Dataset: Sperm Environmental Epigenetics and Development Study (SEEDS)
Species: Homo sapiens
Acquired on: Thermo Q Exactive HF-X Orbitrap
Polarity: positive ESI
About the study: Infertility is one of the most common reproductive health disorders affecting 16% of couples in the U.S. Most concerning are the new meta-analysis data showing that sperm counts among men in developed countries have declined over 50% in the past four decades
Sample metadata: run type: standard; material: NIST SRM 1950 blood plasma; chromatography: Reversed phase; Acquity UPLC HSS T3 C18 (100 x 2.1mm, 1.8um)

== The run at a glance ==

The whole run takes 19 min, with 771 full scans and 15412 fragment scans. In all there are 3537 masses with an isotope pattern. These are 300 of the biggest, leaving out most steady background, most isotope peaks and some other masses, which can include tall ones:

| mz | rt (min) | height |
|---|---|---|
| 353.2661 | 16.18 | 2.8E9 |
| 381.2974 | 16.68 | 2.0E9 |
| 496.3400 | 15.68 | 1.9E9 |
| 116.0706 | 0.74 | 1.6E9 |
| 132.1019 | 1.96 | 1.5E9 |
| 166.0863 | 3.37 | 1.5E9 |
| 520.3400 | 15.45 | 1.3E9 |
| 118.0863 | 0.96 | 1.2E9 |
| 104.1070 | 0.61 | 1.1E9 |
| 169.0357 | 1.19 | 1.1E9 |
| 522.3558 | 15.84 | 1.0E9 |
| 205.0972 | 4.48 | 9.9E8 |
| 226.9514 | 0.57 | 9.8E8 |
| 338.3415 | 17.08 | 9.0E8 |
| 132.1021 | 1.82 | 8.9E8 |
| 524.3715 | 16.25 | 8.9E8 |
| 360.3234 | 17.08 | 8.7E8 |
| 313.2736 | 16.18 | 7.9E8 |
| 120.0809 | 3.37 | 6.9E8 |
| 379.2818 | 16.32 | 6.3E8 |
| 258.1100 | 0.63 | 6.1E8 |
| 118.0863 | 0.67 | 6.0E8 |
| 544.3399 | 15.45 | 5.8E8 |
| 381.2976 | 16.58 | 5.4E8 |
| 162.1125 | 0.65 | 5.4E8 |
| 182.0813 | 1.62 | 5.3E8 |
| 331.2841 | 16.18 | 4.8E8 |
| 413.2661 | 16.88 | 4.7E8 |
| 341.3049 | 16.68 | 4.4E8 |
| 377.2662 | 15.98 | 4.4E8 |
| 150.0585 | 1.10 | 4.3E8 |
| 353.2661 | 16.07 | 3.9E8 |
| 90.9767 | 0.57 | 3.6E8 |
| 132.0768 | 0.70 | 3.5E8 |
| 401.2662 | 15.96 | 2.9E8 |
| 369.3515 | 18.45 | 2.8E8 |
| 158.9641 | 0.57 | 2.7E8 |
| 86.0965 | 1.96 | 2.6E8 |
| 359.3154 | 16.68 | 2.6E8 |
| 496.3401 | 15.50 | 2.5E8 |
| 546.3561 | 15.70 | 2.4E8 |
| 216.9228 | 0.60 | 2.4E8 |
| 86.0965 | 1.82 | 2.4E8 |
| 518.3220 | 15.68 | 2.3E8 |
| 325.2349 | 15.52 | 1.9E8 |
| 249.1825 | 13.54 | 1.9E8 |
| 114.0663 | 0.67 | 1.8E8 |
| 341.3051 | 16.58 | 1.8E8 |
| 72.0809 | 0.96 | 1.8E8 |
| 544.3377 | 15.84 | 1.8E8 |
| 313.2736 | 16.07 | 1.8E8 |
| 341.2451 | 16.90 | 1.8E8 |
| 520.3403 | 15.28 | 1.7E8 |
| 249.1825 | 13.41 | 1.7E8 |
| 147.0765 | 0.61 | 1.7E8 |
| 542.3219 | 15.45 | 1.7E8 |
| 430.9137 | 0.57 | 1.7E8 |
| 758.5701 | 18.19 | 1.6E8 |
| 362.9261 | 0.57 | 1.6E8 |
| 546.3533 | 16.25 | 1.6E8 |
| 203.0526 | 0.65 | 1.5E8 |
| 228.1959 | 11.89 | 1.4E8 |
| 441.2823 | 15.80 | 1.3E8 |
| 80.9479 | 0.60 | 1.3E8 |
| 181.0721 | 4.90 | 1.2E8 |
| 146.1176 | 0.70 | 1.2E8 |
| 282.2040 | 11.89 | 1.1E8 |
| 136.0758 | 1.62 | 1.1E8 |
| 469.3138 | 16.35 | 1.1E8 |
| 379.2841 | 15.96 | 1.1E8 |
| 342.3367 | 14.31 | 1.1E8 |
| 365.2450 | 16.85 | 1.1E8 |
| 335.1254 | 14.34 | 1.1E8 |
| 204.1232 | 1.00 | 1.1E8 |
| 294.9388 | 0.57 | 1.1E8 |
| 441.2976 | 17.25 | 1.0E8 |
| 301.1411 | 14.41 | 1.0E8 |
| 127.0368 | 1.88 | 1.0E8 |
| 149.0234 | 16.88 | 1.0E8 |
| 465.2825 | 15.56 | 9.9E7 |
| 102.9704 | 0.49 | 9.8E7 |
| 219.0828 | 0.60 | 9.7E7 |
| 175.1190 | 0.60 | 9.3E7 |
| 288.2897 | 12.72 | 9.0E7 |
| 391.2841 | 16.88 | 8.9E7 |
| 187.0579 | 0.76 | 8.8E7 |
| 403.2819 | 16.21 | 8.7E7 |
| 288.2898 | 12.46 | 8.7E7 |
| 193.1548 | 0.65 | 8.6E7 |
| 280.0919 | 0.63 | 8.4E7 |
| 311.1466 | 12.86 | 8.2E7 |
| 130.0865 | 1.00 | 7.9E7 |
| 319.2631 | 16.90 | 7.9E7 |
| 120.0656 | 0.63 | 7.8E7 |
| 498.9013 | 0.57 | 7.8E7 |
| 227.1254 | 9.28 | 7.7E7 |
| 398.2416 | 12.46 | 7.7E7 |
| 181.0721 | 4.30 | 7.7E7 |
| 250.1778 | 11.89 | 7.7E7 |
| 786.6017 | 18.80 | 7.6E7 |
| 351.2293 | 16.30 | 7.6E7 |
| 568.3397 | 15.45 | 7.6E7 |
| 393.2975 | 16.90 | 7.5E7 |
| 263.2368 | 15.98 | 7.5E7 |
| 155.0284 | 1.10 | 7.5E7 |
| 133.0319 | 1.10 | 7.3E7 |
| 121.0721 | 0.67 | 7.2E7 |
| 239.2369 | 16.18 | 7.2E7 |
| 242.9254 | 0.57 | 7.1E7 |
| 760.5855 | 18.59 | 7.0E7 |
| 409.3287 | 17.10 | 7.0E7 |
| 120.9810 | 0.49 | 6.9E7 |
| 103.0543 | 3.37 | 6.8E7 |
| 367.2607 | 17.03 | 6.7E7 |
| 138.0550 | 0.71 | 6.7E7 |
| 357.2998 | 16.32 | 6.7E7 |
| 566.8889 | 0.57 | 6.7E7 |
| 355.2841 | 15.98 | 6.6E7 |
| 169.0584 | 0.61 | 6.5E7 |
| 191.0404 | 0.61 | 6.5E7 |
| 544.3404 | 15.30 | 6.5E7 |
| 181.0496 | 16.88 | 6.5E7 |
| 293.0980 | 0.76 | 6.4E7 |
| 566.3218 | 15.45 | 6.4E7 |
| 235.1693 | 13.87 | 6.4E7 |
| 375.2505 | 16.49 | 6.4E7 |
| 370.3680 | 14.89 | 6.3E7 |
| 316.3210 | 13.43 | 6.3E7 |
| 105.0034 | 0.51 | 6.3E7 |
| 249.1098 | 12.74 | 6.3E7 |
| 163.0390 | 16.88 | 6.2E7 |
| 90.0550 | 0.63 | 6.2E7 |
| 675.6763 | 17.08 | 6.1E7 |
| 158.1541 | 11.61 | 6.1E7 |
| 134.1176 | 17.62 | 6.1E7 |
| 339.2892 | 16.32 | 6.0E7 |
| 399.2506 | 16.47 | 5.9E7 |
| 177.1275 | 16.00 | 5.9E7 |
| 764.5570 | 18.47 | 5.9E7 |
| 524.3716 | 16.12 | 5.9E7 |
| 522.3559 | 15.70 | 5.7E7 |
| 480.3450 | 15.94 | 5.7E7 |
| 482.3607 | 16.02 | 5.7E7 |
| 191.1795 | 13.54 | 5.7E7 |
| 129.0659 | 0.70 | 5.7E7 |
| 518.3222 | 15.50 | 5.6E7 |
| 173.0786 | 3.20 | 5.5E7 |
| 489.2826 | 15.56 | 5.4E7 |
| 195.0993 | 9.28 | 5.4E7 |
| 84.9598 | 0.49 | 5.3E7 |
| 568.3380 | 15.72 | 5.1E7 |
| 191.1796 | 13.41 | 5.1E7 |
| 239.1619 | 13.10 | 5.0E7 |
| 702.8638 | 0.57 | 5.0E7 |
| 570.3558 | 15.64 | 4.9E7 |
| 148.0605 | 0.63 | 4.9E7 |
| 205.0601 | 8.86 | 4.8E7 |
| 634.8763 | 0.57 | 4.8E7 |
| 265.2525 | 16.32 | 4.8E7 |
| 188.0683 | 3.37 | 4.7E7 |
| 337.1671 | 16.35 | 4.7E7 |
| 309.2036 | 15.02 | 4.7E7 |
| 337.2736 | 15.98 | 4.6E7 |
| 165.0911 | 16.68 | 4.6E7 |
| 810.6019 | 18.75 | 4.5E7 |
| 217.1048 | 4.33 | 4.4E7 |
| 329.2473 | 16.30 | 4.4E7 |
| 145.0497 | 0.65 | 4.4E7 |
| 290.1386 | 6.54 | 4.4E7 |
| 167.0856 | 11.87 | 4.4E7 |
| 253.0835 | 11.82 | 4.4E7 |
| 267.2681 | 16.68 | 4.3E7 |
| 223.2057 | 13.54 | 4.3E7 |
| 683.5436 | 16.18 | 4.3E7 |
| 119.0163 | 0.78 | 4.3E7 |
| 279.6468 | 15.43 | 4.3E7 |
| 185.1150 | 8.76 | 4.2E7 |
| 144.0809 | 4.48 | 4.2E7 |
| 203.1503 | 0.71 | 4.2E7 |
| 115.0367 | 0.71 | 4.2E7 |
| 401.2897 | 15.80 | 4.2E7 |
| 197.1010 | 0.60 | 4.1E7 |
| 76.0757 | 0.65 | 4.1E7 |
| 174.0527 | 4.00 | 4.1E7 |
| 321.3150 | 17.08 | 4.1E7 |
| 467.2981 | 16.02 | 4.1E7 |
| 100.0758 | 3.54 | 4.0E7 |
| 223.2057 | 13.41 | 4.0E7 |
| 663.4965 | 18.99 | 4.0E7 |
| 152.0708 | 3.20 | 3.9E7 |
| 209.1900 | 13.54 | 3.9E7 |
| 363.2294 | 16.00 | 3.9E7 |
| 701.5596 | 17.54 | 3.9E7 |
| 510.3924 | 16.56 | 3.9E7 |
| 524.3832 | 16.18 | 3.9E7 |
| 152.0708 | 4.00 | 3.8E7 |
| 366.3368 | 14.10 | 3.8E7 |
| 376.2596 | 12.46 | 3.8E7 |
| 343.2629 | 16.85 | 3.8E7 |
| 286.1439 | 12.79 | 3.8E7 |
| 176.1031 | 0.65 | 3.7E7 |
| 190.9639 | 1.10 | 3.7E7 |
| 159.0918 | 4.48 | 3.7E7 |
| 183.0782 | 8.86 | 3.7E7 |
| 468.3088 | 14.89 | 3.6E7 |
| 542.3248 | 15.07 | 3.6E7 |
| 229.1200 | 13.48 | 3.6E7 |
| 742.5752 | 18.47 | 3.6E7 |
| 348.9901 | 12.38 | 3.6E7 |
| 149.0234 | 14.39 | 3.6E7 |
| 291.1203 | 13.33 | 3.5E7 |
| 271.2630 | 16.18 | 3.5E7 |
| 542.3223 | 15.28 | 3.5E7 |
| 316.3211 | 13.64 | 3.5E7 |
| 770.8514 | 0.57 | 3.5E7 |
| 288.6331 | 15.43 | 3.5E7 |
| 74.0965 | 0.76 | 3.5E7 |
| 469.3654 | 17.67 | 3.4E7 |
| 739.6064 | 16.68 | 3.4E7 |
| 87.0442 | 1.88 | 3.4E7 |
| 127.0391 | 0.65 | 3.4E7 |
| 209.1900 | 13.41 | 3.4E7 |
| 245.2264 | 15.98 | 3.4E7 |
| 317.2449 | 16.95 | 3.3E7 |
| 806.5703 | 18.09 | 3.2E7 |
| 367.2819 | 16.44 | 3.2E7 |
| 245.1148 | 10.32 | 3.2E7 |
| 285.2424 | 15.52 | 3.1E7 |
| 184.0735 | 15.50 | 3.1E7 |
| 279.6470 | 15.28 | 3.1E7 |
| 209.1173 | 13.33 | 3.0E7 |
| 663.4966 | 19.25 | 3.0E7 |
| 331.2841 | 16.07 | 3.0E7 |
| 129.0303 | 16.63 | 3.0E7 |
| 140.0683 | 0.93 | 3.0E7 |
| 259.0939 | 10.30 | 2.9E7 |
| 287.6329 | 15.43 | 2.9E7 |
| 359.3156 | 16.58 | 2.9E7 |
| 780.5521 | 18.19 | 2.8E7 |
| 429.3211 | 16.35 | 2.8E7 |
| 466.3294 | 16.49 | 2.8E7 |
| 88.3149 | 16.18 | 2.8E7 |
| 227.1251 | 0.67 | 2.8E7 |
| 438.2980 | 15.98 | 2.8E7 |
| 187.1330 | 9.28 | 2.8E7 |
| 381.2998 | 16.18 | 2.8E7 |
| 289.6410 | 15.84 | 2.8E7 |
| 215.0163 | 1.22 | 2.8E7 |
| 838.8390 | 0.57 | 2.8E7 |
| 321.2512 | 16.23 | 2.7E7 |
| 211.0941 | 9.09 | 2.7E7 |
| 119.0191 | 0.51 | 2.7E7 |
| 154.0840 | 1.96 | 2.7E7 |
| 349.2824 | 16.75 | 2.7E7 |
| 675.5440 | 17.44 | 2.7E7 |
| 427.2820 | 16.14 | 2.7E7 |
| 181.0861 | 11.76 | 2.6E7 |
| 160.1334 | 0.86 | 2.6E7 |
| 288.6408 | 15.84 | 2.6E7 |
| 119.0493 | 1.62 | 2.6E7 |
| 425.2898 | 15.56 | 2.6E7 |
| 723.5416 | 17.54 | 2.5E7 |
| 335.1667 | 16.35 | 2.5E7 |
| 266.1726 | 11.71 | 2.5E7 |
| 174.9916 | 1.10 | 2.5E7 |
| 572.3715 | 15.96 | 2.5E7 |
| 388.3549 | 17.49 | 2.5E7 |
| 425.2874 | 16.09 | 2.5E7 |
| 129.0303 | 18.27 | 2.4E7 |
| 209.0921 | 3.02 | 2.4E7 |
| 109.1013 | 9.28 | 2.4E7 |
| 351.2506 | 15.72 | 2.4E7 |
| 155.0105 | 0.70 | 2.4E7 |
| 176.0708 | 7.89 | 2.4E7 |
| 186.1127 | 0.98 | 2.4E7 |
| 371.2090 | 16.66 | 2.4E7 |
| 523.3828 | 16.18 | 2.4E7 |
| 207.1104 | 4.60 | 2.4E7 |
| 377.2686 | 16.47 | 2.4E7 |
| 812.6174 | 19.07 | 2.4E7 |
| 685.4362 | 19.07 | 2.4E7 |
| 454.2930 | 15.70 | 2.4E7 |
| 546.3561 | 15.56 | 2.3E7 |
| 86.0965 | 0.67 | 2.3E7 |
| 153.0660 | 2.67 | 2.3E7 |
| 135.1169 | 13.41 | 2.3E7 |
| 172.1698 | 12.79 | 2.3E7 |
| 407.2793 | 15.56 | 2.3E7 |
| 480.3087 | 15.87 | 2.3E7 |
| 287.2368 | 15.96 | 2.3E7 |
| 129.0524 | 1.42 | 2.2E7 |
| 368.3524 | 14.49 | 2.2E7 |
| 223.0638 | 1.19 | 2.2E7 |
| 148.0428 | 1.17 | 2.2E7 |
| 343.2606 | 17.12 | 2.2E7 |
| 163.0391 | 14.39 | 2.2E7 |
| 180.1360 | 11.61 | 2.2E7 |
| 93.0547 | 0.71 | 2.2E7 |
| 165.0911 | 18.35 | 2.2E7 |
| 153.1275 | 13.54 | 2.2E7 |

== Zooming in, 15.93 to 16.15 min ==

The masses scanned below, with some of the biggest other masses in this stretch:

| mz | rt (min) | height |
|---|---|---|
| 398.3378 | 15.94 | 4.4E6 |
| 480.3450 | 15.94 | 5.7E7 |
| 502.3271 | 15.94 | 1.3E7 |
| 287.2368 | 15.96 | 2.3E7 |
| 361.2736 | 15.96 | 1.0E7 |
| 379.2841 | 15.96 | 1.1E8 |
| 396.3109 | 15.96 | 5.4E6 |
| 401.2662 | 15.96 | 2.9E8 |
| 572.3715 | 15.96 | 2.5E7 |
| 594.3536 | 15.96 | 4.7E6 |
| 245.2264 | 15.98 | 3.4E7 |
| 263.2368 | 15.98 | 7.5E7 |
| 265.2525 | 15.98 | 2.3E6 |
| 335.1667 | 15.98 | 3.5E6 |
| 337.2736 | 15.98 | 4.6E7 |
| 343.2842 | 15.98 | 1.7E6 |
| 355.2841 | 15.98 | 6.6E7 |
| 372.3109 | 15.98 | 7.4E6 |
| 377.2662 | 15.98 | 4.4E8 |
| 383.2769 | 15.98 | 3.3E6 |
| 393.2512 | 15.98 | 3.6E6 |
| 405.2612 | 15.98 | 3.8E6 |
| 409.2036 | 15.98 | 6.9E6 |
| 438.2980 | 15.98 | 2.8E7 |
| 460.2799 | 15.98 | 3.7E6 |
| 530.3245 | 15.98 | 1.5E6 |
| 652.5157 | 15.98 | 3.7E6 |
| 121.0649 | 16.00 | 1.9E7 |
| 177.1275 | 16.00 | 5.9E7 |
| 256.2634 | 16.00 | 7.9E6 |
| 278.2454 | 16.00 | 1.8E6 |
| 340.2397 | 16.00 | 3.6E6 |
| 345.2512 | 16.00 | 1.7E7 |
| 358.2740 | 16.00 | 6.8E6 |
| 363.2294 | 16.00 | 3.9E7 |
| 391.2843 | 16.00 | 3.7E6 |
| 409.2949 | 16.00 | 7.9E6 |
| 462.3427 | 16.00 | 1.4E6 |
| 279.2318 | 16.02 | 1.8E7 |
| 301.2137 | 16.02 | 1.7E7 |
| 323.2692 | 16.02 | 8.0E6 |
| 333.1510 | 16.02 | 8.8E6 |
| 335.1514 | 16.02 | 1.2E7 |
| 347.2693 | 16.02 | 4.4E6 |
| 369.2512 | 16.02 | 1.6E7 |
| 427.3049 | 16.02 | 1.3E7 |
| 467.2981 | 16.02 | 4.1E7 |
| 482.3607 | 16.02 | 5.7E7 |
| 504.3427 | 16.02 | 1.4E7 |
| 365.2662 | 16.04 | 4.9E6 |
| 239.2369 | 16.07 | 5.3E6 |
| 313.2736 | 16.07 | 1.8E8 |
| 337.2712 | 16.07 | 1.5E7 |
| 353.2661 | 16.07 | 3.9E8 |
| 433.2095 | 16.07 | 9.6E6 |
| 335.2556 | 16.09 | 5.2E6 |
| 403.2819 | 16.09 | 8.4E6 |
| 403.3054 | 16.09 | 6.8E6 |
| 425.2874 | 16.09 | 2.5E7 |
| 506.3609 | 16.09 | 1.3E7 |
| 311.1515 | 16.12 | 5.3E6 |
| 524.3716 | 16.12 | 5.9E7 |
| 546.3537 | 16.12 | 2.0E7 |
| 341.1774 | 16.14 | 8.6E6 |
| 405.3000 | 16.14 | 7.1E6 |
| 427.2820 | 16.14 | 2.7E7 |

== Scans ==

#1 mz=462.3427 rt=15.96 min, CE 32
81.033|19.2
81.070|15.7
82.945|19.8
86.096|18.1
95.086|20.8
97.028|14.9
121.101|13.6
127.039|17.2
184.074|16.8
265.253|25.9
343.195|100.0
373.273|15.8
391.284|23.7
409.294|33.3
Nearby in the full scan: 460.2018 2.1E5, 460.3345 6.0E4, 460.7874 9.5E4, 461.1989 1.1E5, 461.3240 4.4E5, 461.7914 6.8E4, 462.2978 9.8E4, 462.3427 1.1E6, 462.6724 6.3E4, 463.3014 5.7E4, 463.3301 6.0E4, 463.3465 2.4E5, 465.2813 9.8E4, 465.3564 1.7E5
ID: Ion formula probably C24H48NO7+.
Peak formulas, by exact mass: 409.294: C24H41O5+ (2 H2O + NH3 lost) | 391.284: C24H39O4+ | 373.273: C24H37O3+ | 265.253: C18H33O+ (C6H15NO6 lost) | 127.039: C6H7O3+ | 121.101: C9H13+ | 97.028: C5H5O2+ | 95.086: C7H11+ | 86.096: C5H12N+ | 81.070: C6H9+ | 81.033: C5H5O+

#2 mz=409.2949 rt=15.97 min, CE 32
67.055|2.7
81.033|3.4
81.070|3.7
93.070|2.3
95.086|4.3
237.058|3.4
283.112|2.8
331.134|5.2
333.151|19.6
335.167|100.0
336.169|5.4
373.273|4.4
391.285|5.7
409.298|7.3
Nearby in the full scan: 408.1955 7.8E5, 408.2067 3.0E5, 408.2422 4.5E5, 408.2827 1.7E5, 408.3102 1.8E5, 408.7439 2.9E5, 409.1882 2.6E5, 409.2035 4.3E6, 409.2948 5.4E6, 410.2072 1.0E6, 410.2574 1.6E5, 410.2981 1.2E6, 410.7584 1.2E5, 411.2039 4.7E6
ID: Comes out with scan 1, and the two masses fit one molecule, C24H44O7, as [M+NH4]+ there and [M+H-2H2O]+ here. That would make the ion C24H41O5+.

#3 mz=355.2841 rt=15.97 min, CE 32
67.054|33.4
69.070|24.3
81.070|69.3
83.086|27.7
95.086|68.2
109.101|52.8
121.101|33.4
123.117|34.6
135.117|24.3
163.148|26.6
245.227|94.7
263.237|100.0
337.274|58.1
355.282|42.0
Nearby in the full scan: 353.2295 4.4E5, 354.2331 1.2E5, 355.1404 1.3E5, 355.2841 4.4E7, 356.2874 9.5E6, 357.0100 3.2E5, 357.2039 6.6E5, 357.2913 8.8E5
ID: Ion C21H39O4+, likely [M+H]+ of C21H38O4; structure open.
Peak formulas, by exact mass: 355.282: C21H39O4+ (precursor) | 337.274: C21H37O3+ (H2O lost) | 263.237: C18H31O+ (C3H8O3 lost) | 245.227: C18H29+ | 163.148: C12H19+ (C9H20O4 lost) | 135.117: C10H15+ | 123.117: C9H15+ | 121.101: C9H13+ | 109.101: C8H13+ | 95.086: C7H11+ | 83.086: C6H11+ | 81.070: C6H9+ | 69.070: C5H9+ | 67.054: C5H7+

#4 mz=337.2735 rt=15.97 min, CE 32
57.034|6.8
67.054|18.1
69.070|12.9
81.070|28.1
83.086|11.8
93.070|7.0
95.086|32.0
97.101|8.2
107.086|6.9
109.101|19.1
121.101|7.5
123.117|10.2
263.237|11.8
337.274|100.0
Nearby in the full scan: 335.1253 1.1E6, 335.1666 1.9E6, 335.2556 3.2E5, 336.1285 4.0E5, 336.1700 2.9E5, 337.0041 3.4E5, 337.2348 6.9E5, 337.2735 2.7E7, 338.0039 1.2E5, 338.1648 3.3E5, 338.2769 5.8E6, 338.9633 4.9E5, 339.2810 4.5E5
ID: Comes out with scan 3, and together they fit one molecule, C21H38O4, as [M+H]+ there and [M+H-H2O]+ here. The ion is then C21H37O3+.
Peak formulas, by exact mass: 337.274: C21H37O3+ (precursor) | 263.237: C18H31O+ (C3H6O2 lost) | 123.117: C9H15+ | 121.101: C9H13+ | 109.101: C8H13+ | 107.086: C8H11+ | 97.101: C7H13+ | 95.086: C7H11+ | 93.070: C7H9+ | 83.086: C6H11+ | 81.070: C6H9+ | 69.070: C5H9+ | 67.054: C5H7+ | 57.034: C3H5O+

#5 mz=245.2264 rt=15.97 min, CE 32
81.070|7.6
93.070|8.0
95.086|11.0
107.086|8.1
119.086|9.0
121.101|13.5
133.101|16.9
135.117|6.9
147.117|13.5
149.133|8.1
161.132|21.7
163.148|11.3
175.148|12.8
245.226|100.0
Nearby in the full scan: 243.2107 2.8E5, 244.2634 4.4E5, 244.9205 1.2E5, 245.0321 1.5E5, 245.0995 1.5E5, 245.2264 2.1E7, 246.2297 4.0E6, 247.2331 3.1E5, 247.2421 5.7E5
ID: Appears at about the same time as scan 3, which has this ion among its fragments, so it may be a piece broken off in the ion source. Without that clue: Composition C18H29+; not identified further. May be an in-source fragment.
Peak formulas, by exact mass: 245.226: C18H29+ (precursor) | 175.148: C13H19+ (C5H10 lost) | 163.148: C12H19+ (C6H10 lost) | 161.132: C12H17+ (C6H12 lost) | 149.133: C11H17+ (C7H12 lost) | 147.117: C11H15+ (C7H14 lost) | 135.117: C10H15+ (C8H14 lost) | 133.101: C10H13+ (C8H16 lost) | 121.101: C9H13+ (C9H16 lost) | 119.086: C9H11+ (C9H18 lost) | 107.086: C8H11+ (C10H18 lost) | 95.086: C7H11+ (C11H18 lost) | 93.070: C7H9+ (C11H20 lost) | 81.070: C6H9+ (C12H20 lost)

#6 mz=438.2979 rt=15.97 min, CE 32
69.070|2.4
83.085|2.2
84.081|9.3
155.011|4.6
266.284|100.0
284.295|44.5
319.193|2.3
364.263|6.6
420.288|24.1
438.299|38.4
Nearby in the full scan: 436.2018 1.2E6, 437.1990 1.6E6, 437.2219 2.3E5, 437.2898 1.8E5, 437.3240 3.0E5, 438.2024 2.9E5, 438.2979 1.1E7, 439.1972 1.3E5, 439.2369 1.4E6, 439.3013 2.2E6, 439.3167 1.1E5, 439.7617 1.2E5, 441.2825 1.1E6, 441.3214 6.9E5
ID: Lipid LPE O-16:1 (C21H44NO6P, [M+H]+), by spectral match. The chain is known only by its carbons and double bonds. Class: ether lysophosphatidylethanolamine.
Peak formulas, by exact mass: 438.299: C21H45NO6P+ (precursor) | 420.288: C21H43NO5P+ (H2O lost) | 364.263: C18H39NO4P+ (C3H6O2 lost) | 284.295: C18H38NO+ (C3H7O5P lost) | 266.284: C18H36N+ (C3H9O6P lost) | 155.011: C3H8O5P+ | 84.081: C5H10N+ | 83.085: C6H11+

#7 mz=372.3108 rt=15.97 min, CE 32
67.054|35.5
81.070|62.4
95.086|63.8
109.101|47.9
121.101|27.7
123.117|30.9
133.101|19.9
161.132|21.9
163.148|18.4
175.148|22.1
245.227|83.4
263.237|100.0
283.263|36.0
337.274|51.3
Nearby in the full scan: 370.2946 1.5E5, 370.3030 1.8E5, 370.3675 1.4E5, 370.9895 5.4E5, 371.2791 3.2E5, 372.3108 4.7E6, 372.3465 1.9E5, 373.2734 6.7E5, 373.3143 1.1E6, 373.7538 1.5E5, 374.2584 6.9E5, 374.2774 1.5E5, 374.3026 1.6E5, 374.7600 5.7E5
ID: Elutes with scan 3, and together they fit one molecule, C21H38O4, as [M+H]+ there and [M+NH4]+ here. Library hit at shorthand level: MG 18:2 | C21H38O4 | [M+NH4]+. Compound class: monoacylglycerol.
Peak formulas, by exact mass: 337.274: C21H37O3+ (H2O + NH3 lost) | 263.237: C18H31O+ | 245.227: C18H29+ | 175.148: C13H19+ | 163.148: C12H19+ | 161.132: C12H17+ | 133.101: C10H13+ | 123.117: C9H15+ | 121.101: C9H13+ | 109.101: C8H13+ | 95.086: C7H11+ | 81.070: C6H9+

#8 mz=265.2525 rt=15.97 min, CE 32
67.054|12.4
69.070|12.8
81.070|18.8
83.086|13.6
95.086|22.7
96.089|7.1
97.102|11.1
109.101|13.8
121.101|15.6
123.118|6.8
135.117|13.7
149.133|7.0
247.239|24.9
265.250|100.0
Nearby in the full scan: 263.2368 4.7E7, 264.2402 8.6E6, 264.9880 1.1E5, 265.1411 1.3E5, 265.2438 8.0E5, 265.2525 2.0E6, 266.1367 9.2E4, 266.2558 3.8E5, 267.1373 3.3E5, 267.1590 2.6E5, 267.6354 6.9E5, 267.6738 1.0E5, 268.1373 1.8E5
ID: Elutes with scan 1, which has this ion among its fragments, so it may be a piece formed before the scan. Going by this scan only: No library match. No confident formula. Low-mass fragments fit 149.133 C11H17+, 135.117 C10H15+, 123.118 C9H15+, 121.101 C9H13+, 109.101 C8H13+, 95.086 C7H11+, 83.086 C6H11+, 81.070 C6H9+, 69.070 C5H9+, 67.054 C5H7+.

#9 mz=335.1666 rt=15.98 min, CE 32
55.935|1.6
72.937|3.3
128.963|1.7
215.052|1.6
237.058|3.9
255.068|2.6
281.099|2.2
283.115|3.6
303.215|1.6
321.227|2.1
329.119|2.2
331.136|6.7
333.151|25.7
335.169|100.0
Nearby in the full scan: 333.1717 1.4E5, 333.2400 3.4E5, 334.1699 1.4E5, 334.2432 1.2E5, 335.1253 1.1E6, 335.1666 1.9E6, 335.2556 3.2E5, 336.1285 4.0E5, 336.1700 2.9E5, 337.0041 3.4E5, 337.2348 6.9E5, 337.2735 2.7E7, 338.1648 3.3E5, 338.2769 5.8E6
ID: Reads as iron adduct ion (FeC18H31O2+).

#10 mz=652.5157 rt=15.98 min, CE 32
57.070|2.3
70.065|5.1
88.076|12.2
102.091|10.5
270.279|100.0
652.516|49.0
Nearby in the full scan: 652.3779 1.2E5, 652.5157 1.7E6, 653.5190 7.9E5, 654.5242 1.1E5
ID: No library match. Tentative formulas, best first: C38H70NO7+, score 0.90. The first would be C38H69NO7 as [M+H]+. If C38H70NO7+: fragments: 270.279 C17H36NO+, 102.091 C5H12NO+, 88.076 C4H10NO+, 70.065 C4H8N+.

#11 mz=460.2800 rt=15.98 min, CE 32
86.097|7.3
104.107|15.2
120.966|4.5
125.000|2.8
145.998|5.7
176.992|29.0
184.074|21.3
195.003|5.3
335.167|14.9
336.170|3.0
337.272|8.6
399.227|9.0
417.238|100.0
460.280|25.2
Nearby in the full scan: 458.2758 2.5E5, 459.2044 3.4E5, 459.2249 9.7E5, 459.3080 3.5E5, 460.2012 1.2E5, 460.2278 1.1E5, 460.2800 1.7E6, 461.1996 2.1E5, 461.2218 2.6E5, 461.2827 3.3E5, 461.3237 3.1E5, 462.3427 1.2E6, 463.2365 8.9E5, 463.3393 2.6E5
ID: Elutes with scan 6, and together they fit one molecule, C21H44NO6P, as [M+H]+ there and [M+Na]+ here. A weak lead: LPE O-16:1, C21H44NO6P, [M+Na]+.
Peak formulas, by exact mass: 460.280: C21H44NNaO6P+ (precursor) | 417.238: C19H39NaO6P+ (C2H5N lost) | 399.227: C19H37NaO5P+ (C2H7NO lost) | 337.272: C19H38NaO3+ (C2H6NO3P lost) | 195.003: C3H9NaO6P+ | 176.992: C3H7NaO5P+ | 145.998: C2H6NNaO3P+ | 104.107: C5H14NO+ | 86.097: C5H12N+

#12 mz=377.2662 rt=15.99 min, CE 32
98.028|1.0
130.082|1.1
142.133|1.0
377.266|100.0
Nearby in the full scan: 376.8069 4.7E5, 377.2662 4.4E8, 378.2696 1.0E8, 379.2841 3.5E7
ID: Appears at about the same time as scan 7, and the two masses fit one molecule, C21H38O4, as [M+NH4]+ there and [M+Na]+ here. So this ion is probably C21H38NaO4+.

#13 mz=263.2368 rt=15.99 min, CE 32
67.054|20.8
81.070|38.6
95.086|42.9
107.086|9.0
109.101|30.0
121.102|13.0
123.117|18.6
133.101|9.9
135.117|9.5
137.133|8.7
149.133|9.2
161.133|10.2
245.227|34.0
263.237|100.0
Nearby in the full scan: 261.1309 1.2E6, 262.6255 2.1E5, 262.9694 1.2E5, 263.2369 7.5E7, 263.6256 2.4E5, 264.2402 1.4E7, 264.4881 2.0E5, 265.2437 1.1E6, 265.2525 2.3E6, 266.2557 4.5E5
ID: Elutes with scan 3, whose fragments include this mass, so it may be a piece broken off in the ion source. Without that clue: Composition C18H31O+; not identified further. Class: Fatty Acyls. May be an in-source fragment.
Peak formulas, by exact mass: 263.237: C18H31O+ (precursor) | 245.227: C18H29+ (H2O lost) | 161.133: C12H17+ (C6H14O lost) | 149.133: C11H17+ (C7H14O lost) | 137.133: C10H17+ (C8H14O lost) | 135.117: C10H15+ (C8H16O lost) | 133.101: C10H13+ (C8H18O lost) | 123.117: C9H15+ (C9H16O lost) | 121.102: C9H13+ (C9H18O lost) | 109.101: C8H13+ (C10H18O lost) | 107.086: C8H11+ (C10H20O lost) | 95.086: C7H11+ (C11H20O lost) | 81.070: C6H9+ (C12H22O lost) | 67.054: C5H7+ (C13H24O lost)

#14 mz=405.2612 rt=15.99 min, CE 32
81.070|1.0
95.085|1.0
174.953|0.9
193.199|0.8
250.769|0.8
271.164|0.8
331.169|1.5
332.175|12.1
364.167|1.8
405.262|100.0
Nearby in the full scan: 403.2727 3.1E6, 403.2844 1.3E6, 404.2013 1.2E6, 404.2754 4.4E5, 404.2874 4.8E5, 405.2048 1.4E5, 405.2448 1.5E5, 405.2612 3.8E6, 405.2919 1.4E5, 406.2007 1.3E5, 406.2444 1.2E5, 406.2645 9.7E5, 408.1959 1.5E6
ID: Composition C22H38NaO5+; not identified further. This ion alone may not settle the call.

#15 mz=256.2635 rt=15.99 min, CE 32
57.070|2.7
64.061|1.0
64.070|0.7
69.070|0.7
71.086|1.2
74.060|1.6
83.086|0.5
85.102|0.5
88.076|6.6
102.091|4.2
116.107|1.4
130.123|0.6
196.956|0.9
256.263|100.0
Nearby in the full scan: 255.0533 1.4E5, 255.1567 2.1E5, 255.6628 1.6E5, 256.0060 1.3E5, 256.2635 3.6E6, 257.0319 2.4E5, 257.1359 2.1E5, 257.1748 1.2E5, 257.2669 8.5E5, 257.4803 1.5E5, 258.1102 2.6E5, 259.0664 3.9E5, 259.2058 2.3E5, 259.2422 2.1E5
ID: Likely Palmitamide, CCCCCCCCCCCCCCCC(N)=O or a close isomer (C16H33NO, [M+H]+). Class: Fatty Acyls.
Peak formulas, by exact mass: 256.263: C16H34NO+ (precursor) | 130.123: C7H16NO+ (C9H18 lost) | 116.107: C6H14NO+ (C10H20 lost) | 102.091: C5H12NO+ (C11H22 lost) | 88.076: C4H10NO+ (C12H24 lost) | 85.102: C6H13+ (C10H21NO lost) | 83.086: C6H11+ (C10H23NO lost) | 74.060: C3H8NO+ (C13H26 lost) | 71.086: C5H11+ (C11H23NO lost) | 69.070: C5H9+ (C11H25NO lost) | 57.070: C4H9+ (C12H25NO lost)

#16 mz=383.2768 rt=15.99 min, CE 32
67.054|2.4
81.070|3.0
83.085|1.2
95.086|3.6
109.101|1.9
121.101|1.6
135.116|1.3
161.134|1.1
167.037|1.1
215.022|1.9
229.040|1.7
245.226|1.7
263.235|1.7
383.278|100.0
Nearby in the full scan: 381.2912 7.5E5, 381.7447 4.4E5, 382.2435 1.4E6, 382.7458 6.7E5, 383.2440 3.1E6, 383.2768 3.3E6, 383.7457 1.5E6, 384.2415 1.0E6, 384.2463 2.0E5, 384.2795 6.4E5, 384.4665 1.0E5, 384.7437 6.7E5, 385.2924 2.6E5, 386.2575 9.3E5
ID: Ion formula probably C20H40NaO5+. The call may need more than this one scan. The spectrum may be mixed.
Peak formulas, by exact mass: 383.278: C20H40NaO5+ (precursor) | 263.235: C16H32NaO+ (C4H8O4 lost) | 245.226: C18H29+ | 135.116: C10H15+ | 121.101: C9H13+ | 109.101: C8H13+ | 95.086: C7H11+ | 83.085: C6H11+ | 81.070: C6H9+ | 67.054: C5H7+

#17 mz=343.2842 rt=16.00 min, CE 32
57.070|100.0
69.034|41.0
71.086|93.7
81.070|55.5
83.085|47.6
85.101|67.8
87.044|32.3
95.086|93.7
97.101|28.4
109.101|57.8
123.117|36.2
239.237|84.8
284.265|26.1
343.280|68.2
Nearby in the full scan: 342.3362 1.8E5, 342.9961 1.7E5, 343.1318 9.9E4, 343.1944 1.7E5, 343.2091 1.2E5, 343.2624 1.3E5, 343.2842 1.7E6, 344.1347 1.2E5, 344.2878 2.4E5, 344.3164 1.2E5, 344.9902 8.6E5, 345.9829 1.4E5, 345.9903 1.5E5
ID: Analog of MG 16:0; mass difference +12.0000, +C. Formula C20H38O4, [M+H]+. Treat the relationship as a lead only.
Peak formulas, by exact mass: 239.237: C16H31O+ (C4H8O3 lost) | 123.117: C9H15+ | 109.101: C8H13+ | 97.101: C7H13+ | 95.086: C7H11+ | 87.044: C4H7O2+ | 85.101: C6H13+ | 83.085: C6H11+ | 81.070: C6H9+ | 71.086: C5H11+ | 69.034: C4H5O+ | 57.070: C4H9+

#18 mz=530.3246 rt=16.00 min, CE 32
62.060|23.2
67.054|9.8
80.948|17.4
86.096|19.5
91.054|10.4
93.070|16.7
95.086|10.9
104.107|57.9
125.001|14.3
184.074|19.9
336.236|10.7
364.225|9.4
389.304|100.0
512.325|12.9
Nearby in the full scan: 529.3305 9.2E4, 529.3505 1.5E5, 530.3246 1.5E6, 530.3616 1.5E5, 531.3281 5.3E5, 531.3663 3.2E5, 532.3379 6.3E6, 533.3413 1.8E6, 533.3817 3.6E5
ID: Composition C27H49NO7P+; not identified further. Class: Glycerophospholipids.
Peak formulas, by exact mass: 389.304: C25H41O3+ (C2H8NO4P lost) | 364.225: C17H35NO5P+ (C10H14O2 lost) | 184.074: C5H15NO4P+ | 125.001: C2H6O4P+ | 104.107: C5H14NO+ | 95.086: C7H11+ | 93.070: C7H9+ | 91.054: C7H7+ | 86.096: C5H12N+ | 67.054: C5H7+ | 62.060: C2H8NO+

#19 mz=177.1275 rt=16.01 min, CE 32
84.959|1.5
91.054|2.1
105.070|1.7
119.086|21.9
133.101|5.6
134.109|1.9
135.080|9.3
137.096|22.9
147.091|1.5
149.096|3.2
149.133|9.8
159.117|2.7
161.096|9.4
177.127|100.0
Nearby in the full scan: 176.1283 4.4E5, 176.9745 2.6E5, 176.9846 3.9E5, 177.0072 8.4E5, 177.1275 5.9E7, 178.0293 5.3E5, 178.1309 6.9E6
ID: Composition C12H17O+; not identified further.
Peak formulas, by exact mass: 177.127: C12H17O+ (precursor) | 161.096: C11H13O+ (CH4 lost) | 159.117: C12H15+ (H2O lost) | 149.133: C11H17+ (CO lost) | 149.096: C10H13O+ (C2H4 lost) | 137.096: C9H13O+ (C3H4 lost) | 135.080: C9H11O+ (C3H6 lost) | 133.101: C10H13+ (C2H4O lost) | 119.086: C9H11+ (C3H6O lost) | 105.070: C8H9+ (C4H8O lost) | 91.054: C7H7+ (C5H10O lost)

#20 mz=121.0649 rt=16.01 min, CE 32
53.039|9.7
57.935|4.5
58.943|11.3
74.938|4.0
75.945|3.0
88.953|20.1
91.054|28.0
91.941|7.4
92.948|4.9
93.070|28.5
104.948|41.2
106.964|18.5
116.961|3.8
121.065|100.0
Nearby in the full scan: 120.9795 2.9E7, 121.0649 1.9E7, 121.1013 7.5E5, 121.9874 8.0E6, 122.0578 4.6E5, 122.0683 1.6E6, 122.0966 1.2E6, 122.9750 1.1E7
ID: Ion formula probably C8H9O+. The spectrum may be mixed.

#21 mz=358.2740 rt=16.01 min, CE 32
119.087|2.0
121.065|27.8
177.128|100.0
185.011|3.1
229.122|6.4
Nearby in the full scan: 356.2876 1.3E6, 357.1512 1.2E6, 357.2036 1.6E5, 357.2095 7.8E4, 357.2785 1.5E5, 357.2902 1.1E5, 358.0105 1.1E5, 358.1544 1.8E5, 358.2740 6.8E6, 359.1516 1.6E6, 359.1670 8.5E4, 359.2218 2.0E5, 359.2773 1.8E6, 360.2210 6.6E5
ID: Likely 2,2`-Methylenebis(6-tert-butyl-p-cresol), Cc1cc(Cc2cc(C)cc(C(C)(C)C)c2O)c(O)c(C(C)(C)C)c1 (C23H32O2, [M+NH4]+). Class: Benzene and substituted derivatives.
Peak formulas, by exact mass: 229.122: C15H17O2+ (C8H19N lost) | 177.128: C12H17O+ from *Cc1cc(C)cc(C(C)(C)C)c1O | 121.065: C8H9O+
Ranked candidates for C23H32O2 [M+NH4]+: 2,2`-Methylenebis(6-tert-butyl-p-cresol), Cc1cc(Cc2cc(C)cc(C(C)(C)C)c2O)c(O)c(C(C)(C)C)c1 75% | none of these 25%

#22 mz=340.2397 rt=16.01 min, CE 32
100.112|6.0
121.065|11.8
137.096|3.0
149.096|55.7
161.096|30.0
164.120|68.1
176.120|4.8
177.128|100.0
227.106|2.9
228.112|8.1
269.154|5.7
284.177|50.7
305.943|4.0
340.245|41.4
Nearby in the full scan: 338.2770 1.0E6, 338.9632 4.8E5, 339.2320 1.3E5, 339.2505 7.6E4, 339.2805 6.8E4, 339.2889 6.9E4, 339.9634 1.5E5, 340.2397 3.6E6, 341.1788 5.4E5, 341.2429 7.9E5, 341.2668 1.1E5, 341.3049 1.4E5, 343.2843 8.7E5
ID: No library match. No confident formula. Losses from the precursor: C4H8 to 284.177. Low-mass fragments fit 149.096 C10H13O+, 121.065 C8H9O+, 100.112 C6H14N+.

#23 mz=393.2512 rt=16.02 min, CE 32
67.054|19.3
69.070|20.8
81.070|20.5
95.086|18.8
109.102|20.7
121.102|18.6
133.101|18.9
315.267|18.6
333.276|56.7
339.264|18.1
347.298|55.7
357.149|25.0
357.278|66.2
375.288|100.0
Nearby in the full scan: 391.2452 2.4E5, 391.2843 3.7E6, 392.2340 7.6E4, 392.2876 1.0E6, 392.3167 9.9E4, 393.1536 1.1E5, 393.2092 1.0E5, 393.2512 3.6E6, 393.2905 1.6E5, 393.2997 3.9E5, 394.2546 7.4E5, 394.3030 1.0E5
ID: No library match. No confident formula. Low-mass fragments fit 133.101 C10H13+, 109.102 C8H13+, 95.086 C7H11+, 81.070 C6H9+, 69.070 C5H9+, 67.054 C5H7+.

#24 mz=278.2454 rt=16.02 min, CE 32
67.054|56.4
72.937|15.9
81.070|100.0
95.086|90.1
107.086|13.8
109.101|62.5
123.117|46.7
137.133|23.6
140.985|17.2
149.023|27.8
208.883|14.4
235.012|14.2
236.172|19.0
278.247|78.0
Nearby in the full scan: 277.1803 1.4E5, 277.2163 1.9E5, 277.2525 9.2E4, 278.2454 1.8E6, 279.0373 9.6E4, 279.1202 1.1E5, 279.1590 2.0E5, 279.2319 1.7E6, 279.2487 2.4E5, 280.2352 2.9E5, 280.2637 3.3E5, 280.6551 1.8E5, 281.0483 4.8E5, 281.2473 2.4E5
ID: Appears at about the same time as scan 15, and the two masses fit one molecule, C16H33NO, as [M+H]+ there and [M+Na]+ here. Likely Palmitamide, CCCCCCCCCCCCCCCC(N)=O or a close isomer (C16H33NO, [M+Na]+). Class: Fatty Acyls. This ion alone may not settle the call.
Peak formulas, by exact mass: 278.247: C16H33NNaO+ (precursor) | 137.133: C10H17+ | 123.117: C9H15+ | 109.101: C8H13+ | 107.086: C8H11+ | 95.086: C7H11+ | 81.070: C6H9+ | 67.054: C5H7+

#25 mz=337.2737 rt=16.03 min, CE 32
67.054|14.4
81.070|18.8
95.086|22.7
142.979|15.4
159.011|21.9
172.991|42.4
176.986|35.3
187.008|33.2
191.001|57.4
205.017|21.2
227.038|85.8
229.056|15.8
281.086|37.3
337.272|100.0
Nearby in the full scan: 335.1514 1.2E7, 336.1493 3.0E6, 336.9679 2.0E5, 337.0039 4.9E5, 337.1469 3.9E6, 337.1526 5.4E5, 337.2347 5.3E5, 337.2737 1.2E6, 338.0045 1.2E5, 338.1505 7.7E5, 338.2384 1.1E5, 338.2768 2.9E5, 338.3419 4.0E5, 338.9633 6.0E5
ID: Elutes with scan 7, and together they fit one molecule, C21H38O4, as [M+NH4]+ there and [M+H-H2O]+ here. The ion is then C21H37O3+.

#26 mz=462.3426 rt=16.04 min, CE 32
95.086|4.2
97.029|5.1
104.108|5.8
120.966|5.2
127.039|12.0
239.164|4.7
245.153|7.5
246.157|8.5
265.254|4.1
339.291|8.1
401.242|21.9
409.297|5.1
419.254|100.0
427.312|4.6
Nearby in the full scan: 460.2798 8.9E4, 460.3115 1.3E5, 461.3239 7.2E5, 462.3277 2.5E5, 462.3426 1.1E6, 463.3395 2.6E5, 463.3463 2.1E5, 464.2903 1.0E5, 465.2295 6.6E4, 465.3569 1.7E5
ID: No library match. No confident formula. Low-mass fragments fit 127.039 C6H7O3+, 97.029 C5H5O2+.

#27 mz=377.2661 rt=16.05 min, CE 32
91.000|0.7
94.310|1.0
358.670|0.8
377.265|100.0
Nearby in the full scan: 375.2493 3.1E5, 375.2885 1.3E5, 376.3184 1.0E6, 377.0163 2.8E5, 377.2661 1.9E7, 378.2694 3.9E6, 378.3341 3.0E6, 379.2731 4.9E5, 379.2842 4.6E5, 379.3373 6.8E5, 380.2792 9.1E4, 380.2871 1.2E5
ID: Elutes with scan 7, and the two masses fit one molecule, C21H38O4, as [M+NH4]+ there and [M+Na]+ here. So this ion is probably C21H38NaO4+.

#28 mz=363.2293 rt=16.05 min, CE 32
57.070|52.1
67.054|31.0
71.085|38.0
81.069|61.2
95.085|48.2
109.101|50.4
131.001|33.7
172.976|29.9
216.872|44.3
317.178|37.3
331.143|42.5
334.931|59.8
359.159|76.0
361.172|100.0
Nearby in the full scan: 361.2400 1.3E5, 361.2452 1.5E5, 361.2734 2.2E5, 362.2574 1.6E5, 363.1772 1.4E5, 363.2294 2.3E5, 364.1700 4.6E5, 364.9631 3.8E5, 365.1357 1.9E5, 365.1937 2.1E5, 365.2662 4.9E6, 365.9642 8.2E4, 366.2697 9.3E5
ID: Appears at about the same time as scan 21, and together they fit one molecule, C23H32O2, as [M+NH4]+ there and [M+Na]+ here. The ion is then C23H32NaO2+.

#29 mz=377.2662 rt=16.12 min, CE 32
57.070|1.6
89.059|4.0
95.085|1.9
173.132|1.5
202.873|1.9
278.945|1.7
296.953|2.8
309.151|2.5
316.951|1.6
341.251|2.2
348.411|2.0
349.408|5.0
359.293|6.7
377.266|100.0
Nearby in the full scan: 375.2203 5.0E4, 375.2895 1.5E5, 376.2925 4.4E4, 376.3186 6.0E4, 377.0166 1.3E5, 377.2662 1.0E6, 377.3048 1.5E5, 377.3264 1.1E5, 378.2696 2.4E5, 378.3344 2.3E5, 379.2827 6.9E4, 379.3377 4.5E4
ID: Comes out with scan 7, and the two masses fit one molecule, C21H38O4, as [M+NH4]+ there and [M+Na]+ here. That would make the ion C21H38NaO4+.

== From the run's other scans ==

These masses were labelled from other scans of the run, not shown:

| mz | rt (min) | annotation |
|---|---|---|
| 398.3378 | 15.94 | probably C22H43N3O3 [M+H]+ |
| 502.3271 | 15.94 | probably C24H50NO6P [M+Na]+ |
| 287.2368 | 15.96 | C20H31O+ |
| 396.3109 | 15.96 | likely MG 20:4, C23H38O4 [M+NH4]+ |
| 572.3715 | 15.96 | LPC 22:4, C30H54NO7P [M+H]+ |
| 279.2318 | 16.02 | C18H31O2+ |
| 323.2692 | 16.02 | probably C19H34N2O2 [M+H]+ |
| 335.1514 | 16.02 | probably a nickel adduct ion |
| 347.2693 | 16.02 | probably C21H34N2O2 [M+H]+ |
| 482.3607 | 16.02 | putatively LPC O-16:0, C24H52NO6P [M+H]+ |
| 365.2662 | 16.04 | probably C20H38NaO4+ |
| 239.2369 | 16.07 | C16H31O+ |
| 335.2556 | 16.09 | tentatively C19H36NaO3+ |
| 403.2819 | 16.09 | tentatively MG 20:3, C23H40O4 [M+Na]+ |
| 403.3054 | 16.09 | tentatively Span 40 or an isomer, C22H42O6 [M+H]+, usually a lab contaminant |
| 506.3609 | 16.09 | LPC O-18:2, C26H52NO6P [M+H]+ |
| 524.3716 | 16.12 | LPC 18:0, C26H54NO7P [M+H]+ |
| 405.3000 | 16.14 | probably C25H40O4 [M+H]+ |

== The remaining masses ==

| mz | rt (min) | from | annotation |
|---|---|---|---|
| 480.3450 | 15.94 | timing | probably [M+H]+ of the molecule that gives 502.3271 (C24H50NO6P) |
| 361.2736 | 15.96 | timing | probably [M+H-H2O]+ of the molecule that gives 396.3109 (likely MG 20:4) |
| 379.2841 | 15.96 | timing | probably [M+H]+ of the molecule that gives 396.3109 (likely MG 20:4) |
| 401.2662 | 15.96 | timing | probably [M+Na]+ of the molecule that gives 396.3109 (likely MG 20:4) |
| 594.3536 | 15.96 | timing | probably [M+Na]+ of the molecule that gives 572.3715 (LPC 22:4) |
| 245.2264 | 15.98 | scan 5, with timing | C18H29+, probably an in-source fragment of the molecule that gives 263.2368 (C18H31O+) |
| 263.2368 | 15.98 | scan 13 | C18H31O+ |
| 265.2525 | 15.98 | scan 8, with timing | probably an in-source fragment of the molecule that gives 462.3427 (tentatively C24H44O7) |
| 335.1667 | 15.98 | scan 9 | probably an iron adduct ion |
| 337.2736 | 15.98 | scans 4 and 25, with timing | probably [M+H-H2O]+ of the molecule that gives 372.3109 (putatively MG 18:2) |
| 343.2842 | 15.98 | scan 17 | probably C20H38O4 [M+H]+ |
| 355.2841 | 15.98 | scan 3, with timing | probably [M+H]+ of the molecule that gives 372.3109 (putatively MG 18:2) |
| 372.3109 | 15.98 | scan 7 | putatively MG 18:2, C21H38O4 [M+NH4]+ |
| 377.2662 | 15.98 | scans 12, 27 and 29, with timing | probably [M+Na]+ of the molecule that gives 372.3109 (putatively MG 18:2) |
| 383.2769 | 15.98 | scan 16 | tentatively C20H40NaO5+ (the spectrum may be mixed) |
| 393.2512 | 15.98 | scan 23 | unlabelled |
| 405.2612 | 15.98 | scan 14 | probably C22H38NaO5+ |
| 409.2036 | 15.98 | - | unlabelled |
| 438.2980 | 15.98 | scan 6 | putatively LPE O-16:1, C21H44NO6P [M+H]+ |
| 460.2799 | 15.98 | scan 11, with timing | probably [M+Na]+ of the molecule that gives 438.2980 (putatively LPE O-16:1) |
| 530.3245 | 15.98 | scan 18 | C27H49NO7P+ |
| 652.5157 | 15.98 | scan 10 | unlabelled |
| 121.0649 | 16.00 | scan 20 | tentatively C8H9O+ (the spectrum may be mixed) |
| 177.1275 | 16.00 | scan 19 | C12H17O+ |
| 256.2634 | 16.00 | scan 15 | likely Palmitamide or an isomer, C16H33NO [M+H]+, usually a lab contaminant |
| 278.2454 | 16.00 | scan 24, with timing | probably [M+Na]+ of the molecule that gives 256.2634 (likely Palmitamide or an isomer), usually a lab contaminant |
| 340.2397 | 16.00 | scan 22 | unlabelled |
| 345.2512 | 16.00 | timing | probably [M+Na]+ of the molecule that gives 323.2692 (C19H34N2O2) |
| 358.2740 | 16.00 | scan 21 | likely 2,2`-Methylenebis(6-tert-butyl-p-cresol), C23H32O2 [M+NH4]+, usually a lab contaminant |
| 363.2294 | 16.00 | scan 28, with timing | probably [M+Na]+ of the molecule that gives 358.2740 (likely 2,2`-Methylenebis(6-tert-butyl-p-cresol)), usually a lab contaminant |
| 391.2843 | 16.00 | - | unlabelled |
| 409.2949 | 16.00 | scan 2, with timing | probably [M+H-2H2O]+ of the molecule that gives 462.3427 (tentatively C24H44O7) |
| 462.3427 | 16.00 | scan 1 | tentatively C24H48NO7+, which with 467.2981, 427.3049, 409.2949 and 265.2525 fits [M+NH4]+ of C24H44O7 |
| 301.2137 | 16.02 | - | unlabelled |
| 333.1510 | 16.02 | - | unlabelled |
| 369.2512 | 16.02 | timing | probably [M+Na]+ of the molecule that gives 347.2693 (C21H34N2O2) |
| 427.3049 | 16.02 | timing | probably [M+H-H2O]+ of the molecule that gives 462.3427 (tentatively C24H44O7) |
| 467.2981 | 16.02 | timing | probably [M+Na]+ of the molecule that gives 462.3427 (tentatively C24H44O7) |
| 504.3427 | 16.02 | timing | probably [M+Na]+ of the molecule that gives 482.3607 (putatively LPC O-16:0) |
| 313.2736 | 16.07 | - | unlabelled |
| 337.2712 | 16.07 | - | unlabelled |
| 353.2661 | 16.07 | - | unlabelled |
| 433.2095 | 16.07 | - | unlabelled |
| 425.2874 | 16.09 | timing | probably [M+Na]+ of the molecule that gives 403.3054 (tentatively Span 40 or an isomer), usually a lab contaminant |
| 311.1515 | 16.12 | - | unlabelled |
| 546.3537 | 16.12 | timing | probably [M+Na]+ of the molecule that gives 524.3716 (LPC 18:0) |
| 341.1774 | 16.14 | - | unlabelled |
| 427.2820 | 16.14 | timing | probably [M+Na]+ of the molecule that gives 405.3000 (C25H40O4) |

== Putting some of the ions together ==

- At 15.94 min, 2 masses probably come from one molecule, C24H50NO6P: 502.3271 [M+Na]+ and 480.3450 [M+H]+.
- At 15.96 min, 2 masses probably come from one molecule, LPC 22:4 (C30H54NO7P): 572.3715 [M+H]+ and 594.3536 [M+Na]+.
- At 15.96 min, 4 masses probably come from one molecule, likely MG 20:4 (C23H38O4): 396.3109 [M+NH4]+, 379.2841 [M+H]+, 401.2662 [M+Na]+ and 361.2736 [M+H-H2O]+.
- At 15.98 min, 2 masses probably come from one molecule, putatively LPE O-16:1 (C21H44NO6P): 438.2980 [M+H]+ and 460.2799 [M+Na]+.
- At 15.98 min, 4 masses probably come from one molecule, putatively MG 18:2 (C21H38O4): 372.3109 [M+NH4]+, 355.2841 [M+H]+, 377.2662 [M+Na]+ and 337.2736 [M+H-H2O]+.
- At 16.00 min, 2 masses probably come from one molecule, likely Palmitamide or an isomer (C16H33NO), usually a lab contaminant: 256.2634 [M+H]+ and 278.2454 [M+Na]+.
- At 16.00 min, 2 masses probably come from one molecule, likely 2,2`-Methylenebis(6-tert-butyl-p-cresol) (C23H32O2), usually a lab contaminant: 358.2740 [M+NH4]+ and 363.2294 [M+Na]+.
- At 16.00 min, 5 masses probably come from one molecule, C24H44O7: 462.3427 [M+NH4]+, 467.2981 [M+Na]+, 427.3049 [M+H-H2O]+, 409.2949 [M+H-2H2O]+ and 265.2525 fragment.
- At 16.02 min, 2 masses probably come from one molecule, putatively LPC O-16:0 (C24H52NO6P): 482.3607 [M+H]+ and 504.3427 [M+Na]+.
- At 16.02 min, 2 masses probably come from one molecule, C19H34N2O2: 323.2692 [M+H]+ and 345.2512 [M+Na]+.
- At 16.02 min, 2 masses probably come from one molecule, C21H34N2O2: 347.2693 [M+H]+ and 369.2512 [M+Na]+.
- At 16.09 min, 2 masses probably come from one molecule, tentatively Span 40 or an isomer (C22H42O6), usually a lab contaminant: 403.3054 [M+H]+ and 425.2874 [M+Na]+.
- At 16.12 min, 2 masses probably come from one molecule, LPC 18:0 (C26H54NO7P): 524.3716 [M+H]+ and 546.3537 [M+Na]+.
- At 16.14 min, 2 masses probably come from one molecule, C25H40O4: 405.3000 [M+H]+ and 427.2820 [M+Na]+.